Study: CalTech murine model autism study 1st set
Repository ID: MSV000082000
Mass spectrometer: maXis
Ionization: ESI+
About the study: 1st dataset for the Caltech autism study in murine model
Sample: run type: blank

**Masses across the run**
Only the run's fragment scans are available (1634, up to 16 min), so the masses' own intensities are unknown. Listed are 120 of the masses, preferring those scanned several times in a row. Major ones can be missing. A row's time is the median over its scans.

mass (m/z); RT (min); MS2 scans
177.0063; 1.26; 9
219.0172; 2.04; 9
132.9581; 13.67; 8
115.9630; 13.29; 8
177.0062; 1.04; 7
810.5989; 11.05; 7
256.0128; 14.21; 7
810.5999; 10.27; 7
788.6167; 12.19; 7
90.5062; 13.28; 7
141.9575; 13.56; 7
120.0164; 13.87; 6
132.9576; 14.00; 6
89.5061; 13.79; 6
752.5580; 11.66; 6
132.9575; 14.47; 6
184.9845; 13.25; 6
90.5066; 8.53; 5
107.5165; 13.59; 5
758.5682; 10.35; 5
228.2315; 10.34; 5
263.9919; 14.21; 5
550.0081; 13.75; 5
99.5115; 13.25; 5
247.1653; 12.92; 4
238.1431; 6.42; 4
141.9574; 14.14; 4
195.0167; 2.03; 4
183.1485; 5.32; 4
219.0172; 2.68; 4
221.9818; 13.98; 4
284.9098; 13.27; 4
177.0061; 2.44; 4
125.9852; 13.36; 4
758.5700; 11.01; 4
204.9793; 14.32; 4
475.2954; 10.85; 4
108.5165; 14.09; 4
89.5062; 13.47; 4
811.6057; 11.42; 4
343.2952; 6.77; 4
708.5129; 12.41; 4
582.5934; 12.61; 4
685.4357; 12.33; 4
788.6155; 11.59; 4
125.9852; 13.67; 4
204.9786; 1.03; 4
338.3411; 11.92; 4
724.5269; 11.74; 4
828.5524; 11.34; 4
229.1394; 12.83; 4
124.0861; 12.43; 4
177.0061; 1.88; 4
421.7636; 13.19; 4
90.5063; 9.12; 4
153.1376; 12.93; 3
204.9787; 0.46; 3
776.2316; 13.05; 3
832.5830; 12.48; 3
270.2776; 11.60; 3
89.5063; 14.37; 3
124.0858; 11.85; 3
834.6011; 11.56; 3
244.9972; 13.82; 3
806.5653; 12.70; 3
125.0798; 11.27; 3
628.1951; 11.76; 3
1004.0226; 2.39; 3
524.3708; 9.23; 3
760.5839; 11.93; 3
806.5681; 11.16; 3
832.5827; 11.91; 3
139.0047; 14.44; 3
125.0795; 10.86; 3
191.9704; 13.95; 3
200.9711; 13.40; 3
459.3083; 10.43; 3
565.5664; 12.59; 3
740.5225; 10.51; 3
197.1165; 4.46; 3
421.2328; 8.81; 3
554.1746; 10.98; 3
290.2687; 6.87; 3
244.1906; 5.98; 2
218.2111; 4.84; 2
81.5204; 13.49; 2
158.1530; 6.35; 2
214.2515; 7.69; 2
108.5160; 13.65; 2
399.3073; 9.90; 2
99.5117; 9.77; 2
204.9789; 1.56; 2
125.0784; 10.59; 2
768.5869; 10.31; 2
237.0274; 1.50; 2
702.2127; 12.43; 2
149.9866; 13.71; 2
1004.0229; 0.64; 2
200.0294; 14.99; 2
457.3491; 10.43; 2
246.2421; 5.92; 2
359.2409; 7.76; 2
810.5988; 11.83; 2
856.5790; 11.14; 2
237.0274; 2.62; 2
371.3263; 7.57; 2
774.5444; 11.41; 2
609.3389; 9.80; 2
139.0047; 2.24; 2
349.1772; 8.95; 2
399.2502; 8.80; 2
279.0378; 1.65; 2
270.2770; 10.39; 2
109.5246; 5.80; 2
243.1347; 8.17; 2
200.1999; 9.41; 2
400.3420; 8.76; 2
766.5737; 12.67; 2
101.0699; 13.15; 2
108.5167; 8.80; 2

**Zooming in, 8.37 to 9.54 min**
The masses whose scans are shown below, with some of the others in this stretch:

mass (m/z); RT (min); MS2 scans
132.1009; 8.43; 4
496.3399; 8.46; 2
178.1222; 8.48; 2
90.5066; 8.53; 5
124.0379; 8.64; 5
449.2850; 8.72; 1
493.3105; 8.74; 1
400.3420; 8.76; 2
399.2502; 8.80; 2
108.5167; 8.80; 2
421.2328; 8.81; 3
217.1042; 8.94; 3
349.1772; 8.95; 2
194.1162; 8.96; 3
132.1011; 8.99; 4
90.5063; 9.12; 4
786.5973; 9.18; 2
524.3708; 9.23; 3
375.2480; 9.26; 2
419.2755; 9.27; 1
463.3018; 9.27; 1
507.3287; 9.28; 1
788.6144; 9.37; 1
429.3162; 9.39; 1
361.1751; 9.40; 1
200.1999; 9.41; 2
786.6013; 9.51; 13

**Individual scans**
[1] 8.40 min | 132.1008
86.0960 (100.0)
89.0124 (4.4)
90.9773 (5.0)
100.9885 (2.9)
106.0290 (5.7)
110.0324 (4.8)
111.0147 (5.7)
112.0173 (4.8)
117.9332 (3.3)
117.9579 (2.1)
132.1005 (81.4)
Tentative composition C6H14NO2+. This scan alone may not settle the call.
Structure candidates for C6H13NO2 [M+H]+, most likely first:
  Leucine, CC(C)CC(N)C(=O)O: 0.35
  Isoleucine, CCC(C)C(N)C(=O)O: 0.04
  none of these: 0.61
Assigned peaks:
  132.1005 C6H14NO2+ (precursor)
  86.0960 C5H12N+ (CH2O2 lost)

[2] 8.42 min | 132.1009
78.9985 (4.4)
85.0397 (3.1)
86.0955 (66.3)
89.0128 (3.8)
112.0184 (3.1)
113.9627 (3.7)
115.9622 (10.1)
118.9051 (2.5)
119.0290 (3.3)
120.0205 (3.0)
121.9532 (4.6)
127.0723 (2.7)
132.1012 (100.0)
Ion C6H14NO2+, likely [M+H]+ of C6H13NO2; structure open.
Structure candidates for C6H13NO2 [M+H]+, most likely first:
  Leucine, CC(C)CC(N)C(=O)O: 0.26
  Isoleucine, CCC(C)C(N)C(=O)O: 0.06
  none of these: 0.68
Assigned peaks:
  132.1012 C6H14NO2+ (precursor)
  86.0955 C5H12N+ (CH2O2 lost)

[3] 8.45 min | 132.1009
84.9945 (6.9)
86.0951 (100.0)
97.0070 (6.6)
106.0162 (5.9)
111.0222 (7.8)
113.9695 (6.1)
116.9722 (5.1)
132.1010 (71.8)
Ion C6H14NO2+, likely [M+H]+ of C6H13NO2; structure open. This scan alone may not settle the call.
Structure candidates for C6H13NO2 [M+H]+, most likely first:
  Leucine, CC(C)CC(N)C(=O)O: 0.48
  Isoleucine, CCC(C)C(N)C(=O)O: 0.06
  none of these: 0.46
Assigned peaks:
  132.1010 C6H14NO2+ (precursor)
  86.0951 C5H12N+ (CH2O2 lost)

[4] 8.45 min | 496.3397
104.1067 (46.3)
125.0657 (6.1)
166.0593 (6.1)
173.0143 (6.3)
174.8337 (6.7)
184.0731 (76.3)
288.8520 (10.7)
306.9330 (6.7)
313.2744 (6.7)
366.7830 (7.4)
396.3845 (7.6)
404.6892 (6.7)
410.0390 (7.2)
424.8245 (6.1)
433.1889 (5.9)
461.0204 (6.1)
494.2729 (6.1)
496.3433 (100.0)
lysophosphatidylcholine; LPC 16:0; C24H50NO7P; [M+H]+.
Assigned peaks:
  496.3433 C24H51NO7P+ (precursor)
  313.2744 C19H37O3+
  184.0731 C5H15NO4P+
  104.1067 C5H14NO+

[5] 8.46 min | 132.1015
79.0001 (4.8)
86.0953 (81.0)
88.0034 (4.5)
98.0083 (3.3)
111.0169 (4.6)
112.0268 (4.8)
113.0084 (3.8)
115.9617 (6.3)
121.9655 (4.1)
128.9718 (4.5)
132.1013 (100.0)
Ion C6H14NO2+, likely [M+H]+ of C6H13NO2; structure open. Likely class: Carboxylic acids and derivatives. This scan alone may not settle the call.
Structure candidates for C6H13NO2 [M+H]+, most likely first:
  Leucine, CC(C)CC(N)C(=O)O: 0.16
  Isoleucine, CCC(C)C(N)C(=O)O: 0.03
  none of these: 0.81
Assigned peaks:
  132.1013 C6H14NO2+ (precursor)
  86.0953 C5H12N+ (CH2O2 lost)

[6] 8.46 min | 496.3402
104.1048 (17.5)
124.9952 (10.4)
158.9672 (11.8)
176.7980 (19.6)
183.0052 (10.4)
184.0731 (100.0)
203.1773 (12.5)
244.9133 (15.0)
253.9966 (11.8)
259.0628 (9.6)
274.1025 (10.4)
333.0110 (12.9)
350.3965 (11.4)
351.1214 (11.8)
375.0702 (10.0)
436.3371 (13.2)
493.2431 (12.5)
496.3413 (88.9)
Tentative composition C24H51NO7P+.
Assigned peaks:
  496.3413 C24H51NO7P+ (precursor)
  274.1025 C8H21NO7P+
  203.1773 C15H23+
  184.0731 C5H15NO4P+
  183.0052 C4H8O6P+
  158.9672 CH4O7P+

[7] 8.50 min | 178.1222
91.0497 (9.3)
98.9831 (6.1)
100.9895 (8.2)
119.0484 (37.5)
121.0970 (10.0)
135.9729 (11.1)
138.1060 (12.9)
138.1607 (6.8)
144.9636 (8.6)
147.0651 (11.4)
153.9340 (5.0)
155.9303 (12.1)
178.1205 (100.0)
Ion formula C11H16NO+; adduct and structure open.

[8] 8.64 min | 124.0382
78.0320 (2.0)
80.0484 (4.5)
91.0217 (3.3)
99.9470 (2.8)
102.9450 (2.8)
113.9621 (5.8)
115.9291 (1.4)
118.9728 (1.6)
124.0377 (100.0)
Tentative composition C6H6NO2+. This scan alone may not settle the call.

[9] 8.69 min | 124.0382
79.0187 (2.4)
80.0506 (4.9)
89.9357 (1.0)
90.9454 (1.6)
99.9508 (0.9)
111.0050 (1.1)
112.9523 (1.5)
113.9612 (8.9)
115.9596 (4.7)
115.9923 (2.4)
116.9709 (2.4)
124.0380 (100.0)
Tentative composition C6H6NO2+. This scan alone may not settle the call.

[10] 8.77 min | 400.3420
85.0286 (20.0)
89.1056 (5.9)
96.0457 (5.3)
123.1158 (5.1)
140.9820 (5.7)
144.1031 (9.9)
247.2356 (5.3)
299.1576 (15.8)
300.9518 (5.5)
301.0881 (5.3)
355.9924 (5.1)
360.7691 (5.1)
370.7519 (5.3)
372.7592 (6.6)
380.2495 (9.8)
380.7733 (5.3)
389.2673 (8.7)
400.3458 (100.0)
Unassigned.

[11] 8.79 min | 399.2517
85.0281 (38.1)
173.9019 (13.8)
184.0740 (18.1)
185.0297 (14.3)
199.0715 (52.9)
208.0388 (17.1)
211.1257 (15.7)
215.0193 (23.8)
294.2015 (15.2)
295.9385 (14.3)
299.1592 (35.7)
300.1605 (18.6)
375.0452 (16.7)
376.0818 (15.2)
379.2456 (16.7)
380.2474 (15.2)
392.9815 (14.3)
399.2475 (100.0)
Neutral losses: HF to 379.2456.

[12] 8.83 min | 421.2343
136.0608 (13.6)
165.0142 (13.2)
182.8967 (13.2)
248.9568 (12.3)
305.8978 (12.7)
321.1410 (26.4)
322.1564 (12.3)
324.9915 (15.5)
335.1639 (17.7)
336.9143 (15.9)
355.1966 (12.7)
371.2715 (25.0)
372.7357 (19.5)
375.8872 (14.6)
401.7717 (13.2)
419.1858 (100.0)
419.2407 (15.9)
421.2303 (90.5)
Tentative composition C18H39NaO7P+. This scan alone may not settle the call. Some main peaks are unassigned, so the spectrum may be mixed.

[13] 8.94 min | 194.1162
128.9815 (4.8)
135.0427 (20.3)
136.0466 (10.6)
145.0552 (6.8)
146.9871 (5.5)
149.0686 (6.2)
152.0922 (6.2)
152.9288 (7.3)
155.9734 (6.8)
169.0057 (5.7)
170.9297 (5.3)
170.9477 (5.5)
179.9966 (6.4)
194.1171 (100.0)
Ion formula C11H16NO2+; adduct and structure open. This scan alone may not settle the call.

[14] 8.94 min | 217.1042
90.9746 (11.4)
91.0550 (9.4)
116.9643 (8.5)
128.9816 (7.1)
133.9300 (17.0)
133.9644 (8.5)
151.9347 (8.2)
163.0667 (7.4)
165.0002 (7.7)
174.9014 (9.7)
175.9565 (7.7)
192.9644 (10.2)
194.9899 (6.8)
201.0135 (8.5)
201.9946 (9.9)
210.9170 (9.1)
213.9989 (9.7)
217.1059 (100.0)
Reads as inorganic or metal-containing ion. This scan alone may not settle the call.

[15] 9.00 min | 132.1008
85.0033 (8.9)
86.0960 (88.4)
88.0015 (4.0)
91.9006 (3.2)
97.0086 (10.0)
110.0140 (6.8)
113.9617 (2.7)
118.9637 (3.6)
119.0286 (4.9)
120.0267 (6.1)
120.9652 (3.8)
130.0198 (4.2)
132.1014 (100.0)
Ion C6H14NO2+, likely [M+H]+ of C6H13NO2; structure open.
Structure candidates for C6H13NO2 [M+H]+, most likely first:
  Leucine, CC(C)CC(N)C(=O)O: 0.50
  Isoleucine, CCC(C)C(N)C(=O)O: 0.07
  none of these: 0.43
Assigned peaks:
  132.1014 C6H14NO2+ (precursor)
  86.0960 C5H12N+ (CH2O2 lost)

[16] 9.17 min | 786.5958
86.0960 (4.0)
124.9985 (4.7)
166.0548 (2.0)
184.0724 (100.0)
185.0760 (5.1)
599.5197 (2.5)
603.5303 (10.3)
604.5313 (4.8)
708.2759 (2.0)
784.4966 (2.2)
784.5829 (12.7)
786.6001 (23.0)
Lipid: PC 36:2 (C44H84NO8P, [M+H]+). Only the total of carbons and double bonds is known.
Assigned peaks:
  786.6001 C44H85NO8P+ (precursor)
  603.5303 C39H71O4+
  184.0724 C5H15NO4P+
  124.9985 C2H6O4P+
  86.0960 C5H12N+

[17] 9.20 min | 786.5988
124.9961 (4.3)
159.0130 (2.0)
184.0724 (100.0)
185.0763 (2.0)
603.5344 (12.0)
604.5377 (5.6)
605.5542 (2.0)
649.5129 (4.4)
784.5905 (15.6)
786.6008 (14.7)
PC 36:2, C44H84NO8P, [M+H]+; phosphatidylcholine by its class-specific fragments.
Assigned peaks:
  786.6008 C44H85NO8P+ (precursor)
  603.5344 C39H71O4+
  184.0724 C5H15NO4P+

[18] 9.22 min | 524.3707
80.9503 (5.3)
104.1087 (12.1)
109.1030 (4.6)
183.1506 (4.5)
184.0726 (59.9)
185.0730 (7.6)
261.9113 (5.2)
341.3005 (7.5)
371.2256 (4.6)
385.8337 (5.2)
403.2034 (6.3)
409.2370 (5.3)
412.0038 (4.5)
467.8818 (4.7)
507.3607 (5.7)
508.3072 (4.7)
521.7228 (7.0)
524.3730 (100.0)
Ion formula C26H55NO7P+; adduct and structure open. Likely class: Glycerophospholipids.
Assigned peaks:
  524.3730 C26H55NO7P+ (precursor)
  184.0726 C5H15NO4P+

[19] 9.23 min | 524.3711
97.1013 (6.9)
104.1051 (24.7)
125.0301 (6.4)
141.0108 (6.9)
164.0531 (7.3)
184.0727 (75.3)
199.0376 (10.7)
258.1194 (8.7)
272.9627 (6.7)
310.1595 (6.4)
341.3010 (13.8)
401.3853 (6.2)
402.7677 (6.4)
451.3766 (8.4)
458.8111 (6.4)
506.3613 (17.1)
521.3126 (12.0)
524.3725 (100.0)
[M+H]+ of LPC 18:0, C26H54NO7P (rule-based lipid annotation).
Assigned peaks:
  524.3725 C26H55NO7P+ (precursor)
  506.3613 C26H53NO6P+ (H2O lost)
  184.0727 C5H15NO4P+
  97.1013 C7H13+

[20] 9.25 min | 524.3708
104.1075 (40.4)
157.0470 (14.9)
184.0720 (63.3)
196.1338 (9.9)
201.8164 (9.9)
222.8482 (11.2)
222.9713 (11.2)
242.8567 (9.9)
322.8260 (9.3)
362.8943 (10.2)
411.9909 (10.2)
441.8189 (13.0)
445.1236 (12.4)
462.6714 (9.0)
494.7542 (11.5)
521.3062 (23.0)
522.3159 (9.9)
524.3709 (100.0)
[M+H]+ of LPC 18:0, C26H54NO7P (rule-based lipid annotation).
Assigned peaks:
  524.3709 C26H55NO7P+ (precursor)
  196.1338 C11H18NO2+
  184.0720 C5H15NO4P+
  104.1075 C5H14NO+

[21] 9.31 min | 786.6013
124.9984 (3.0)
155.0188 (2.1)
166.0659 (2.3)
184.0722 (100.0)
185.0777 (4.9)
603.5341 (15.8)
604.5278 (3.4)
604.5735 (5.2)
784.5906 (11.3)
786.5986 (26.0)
phosphatidylcholine; PC 36:2; C44H84NO8P; [M+H]+.
Assigned peaks:
  786.5986 C44H85NO8P+ (precursor)
  604.5735 C36H79NO3P+
  603.5341 C39H71O4+
  184.0722 C5H15NO4P+

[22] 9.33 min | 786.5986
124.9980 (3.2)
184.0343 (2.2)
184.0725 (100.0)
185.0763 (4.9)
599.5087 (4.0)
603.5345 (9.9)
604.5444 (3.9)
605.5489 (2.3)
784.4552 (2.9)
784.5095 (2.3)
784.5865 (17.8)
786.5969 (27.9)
PC 36:2, C44H84NO8P, [M+H]+; phosphatidylcholine by its class-specific fragments. Sum composition; the individual chains are not resolved.
Assigned peaks:
  786.5969 C44H85NO8P+ (precursor)
  603.5345 C39H71O4+
  184.0725 C5H15NO4P+

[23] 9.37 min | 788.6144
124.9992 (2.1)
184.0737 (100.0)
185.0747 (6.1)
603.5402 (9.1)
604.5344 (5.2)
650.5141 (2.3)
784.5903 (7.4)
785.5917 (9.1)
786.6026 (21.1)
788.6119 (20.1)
phosphatidylcholine; PC 36:1; C44H86NO8P; [M+H]+.

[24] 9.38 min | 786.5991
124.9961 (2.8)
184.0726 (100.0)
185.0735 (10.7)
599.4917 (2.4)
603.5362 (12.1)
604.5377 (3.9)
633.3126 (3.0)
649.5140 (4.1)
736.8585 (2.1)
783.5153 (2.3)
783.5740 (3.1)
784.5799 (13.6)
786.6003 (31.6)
Lipid: PC 36:2 (C44H84NO8P, [M+H]+). Sum composition; the individual chains are not resolved.
Assigned peaks:
  786.6003 C44H85NO8P+ (precursor)
  184.0726 C5H15NO4P+

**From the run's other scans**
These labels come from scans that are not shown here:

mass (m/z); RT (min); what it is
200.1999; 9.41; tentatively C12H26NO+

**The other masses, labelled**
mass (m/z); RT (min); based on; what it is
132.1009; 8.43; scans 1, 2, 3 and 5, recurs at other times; probably C6H13NO2 [M+H]+ (perhaps background, or a peak's tail)
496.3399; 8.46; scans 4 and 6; LPC 16:0, C24H50NO7P [M+H]+
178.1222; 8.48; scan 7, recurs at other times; probably C11H16NO+ (perhaps background, or a peak's tail)
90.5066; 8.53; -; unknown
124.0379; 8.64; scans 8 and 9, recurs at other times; tentatively C6H6NO2+ (perhaps background, or a peak's tail)
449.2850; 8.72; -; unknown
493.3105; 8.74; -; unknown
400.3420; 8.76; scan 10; unknown
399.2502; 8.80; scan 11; unknown
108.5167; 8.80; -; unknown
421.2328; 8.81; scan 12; tentatively C18H39NaO7P+ (the spectrum may be mixed)
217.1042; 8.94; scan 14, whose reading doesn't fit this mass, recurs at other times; unknown (perhaps background, or a peak's tail)
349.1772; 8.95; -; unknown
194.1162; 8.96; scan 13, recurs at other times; probably C11H16NO2+ (perhaps background, or a peak's tail)
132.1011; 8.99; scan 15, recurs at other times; probably C6H13NO2 [M+H]+ (perhaps background, or a peak's tail)
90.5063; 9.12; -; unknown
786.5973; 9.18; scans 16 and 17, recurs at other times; PC 36:2, C44H84NO8P [M+H]+ (perhaps background, or a peak's tail)
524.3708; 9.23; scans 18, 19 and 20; LPC 18:0, C26H54NO7P [M+H]+
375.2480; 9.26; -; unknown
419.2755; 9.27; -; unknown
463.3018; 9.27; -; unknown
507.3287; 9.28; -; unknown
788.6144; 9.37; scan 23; PC 36:1, C44H86NO8P [M+H]+
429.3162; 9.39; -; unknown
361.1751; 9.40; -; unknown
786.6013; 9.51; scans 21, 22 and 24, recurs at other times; PC 36:2, C44H84NO8P [M+H]+ (perhaps background, or a peak's tail)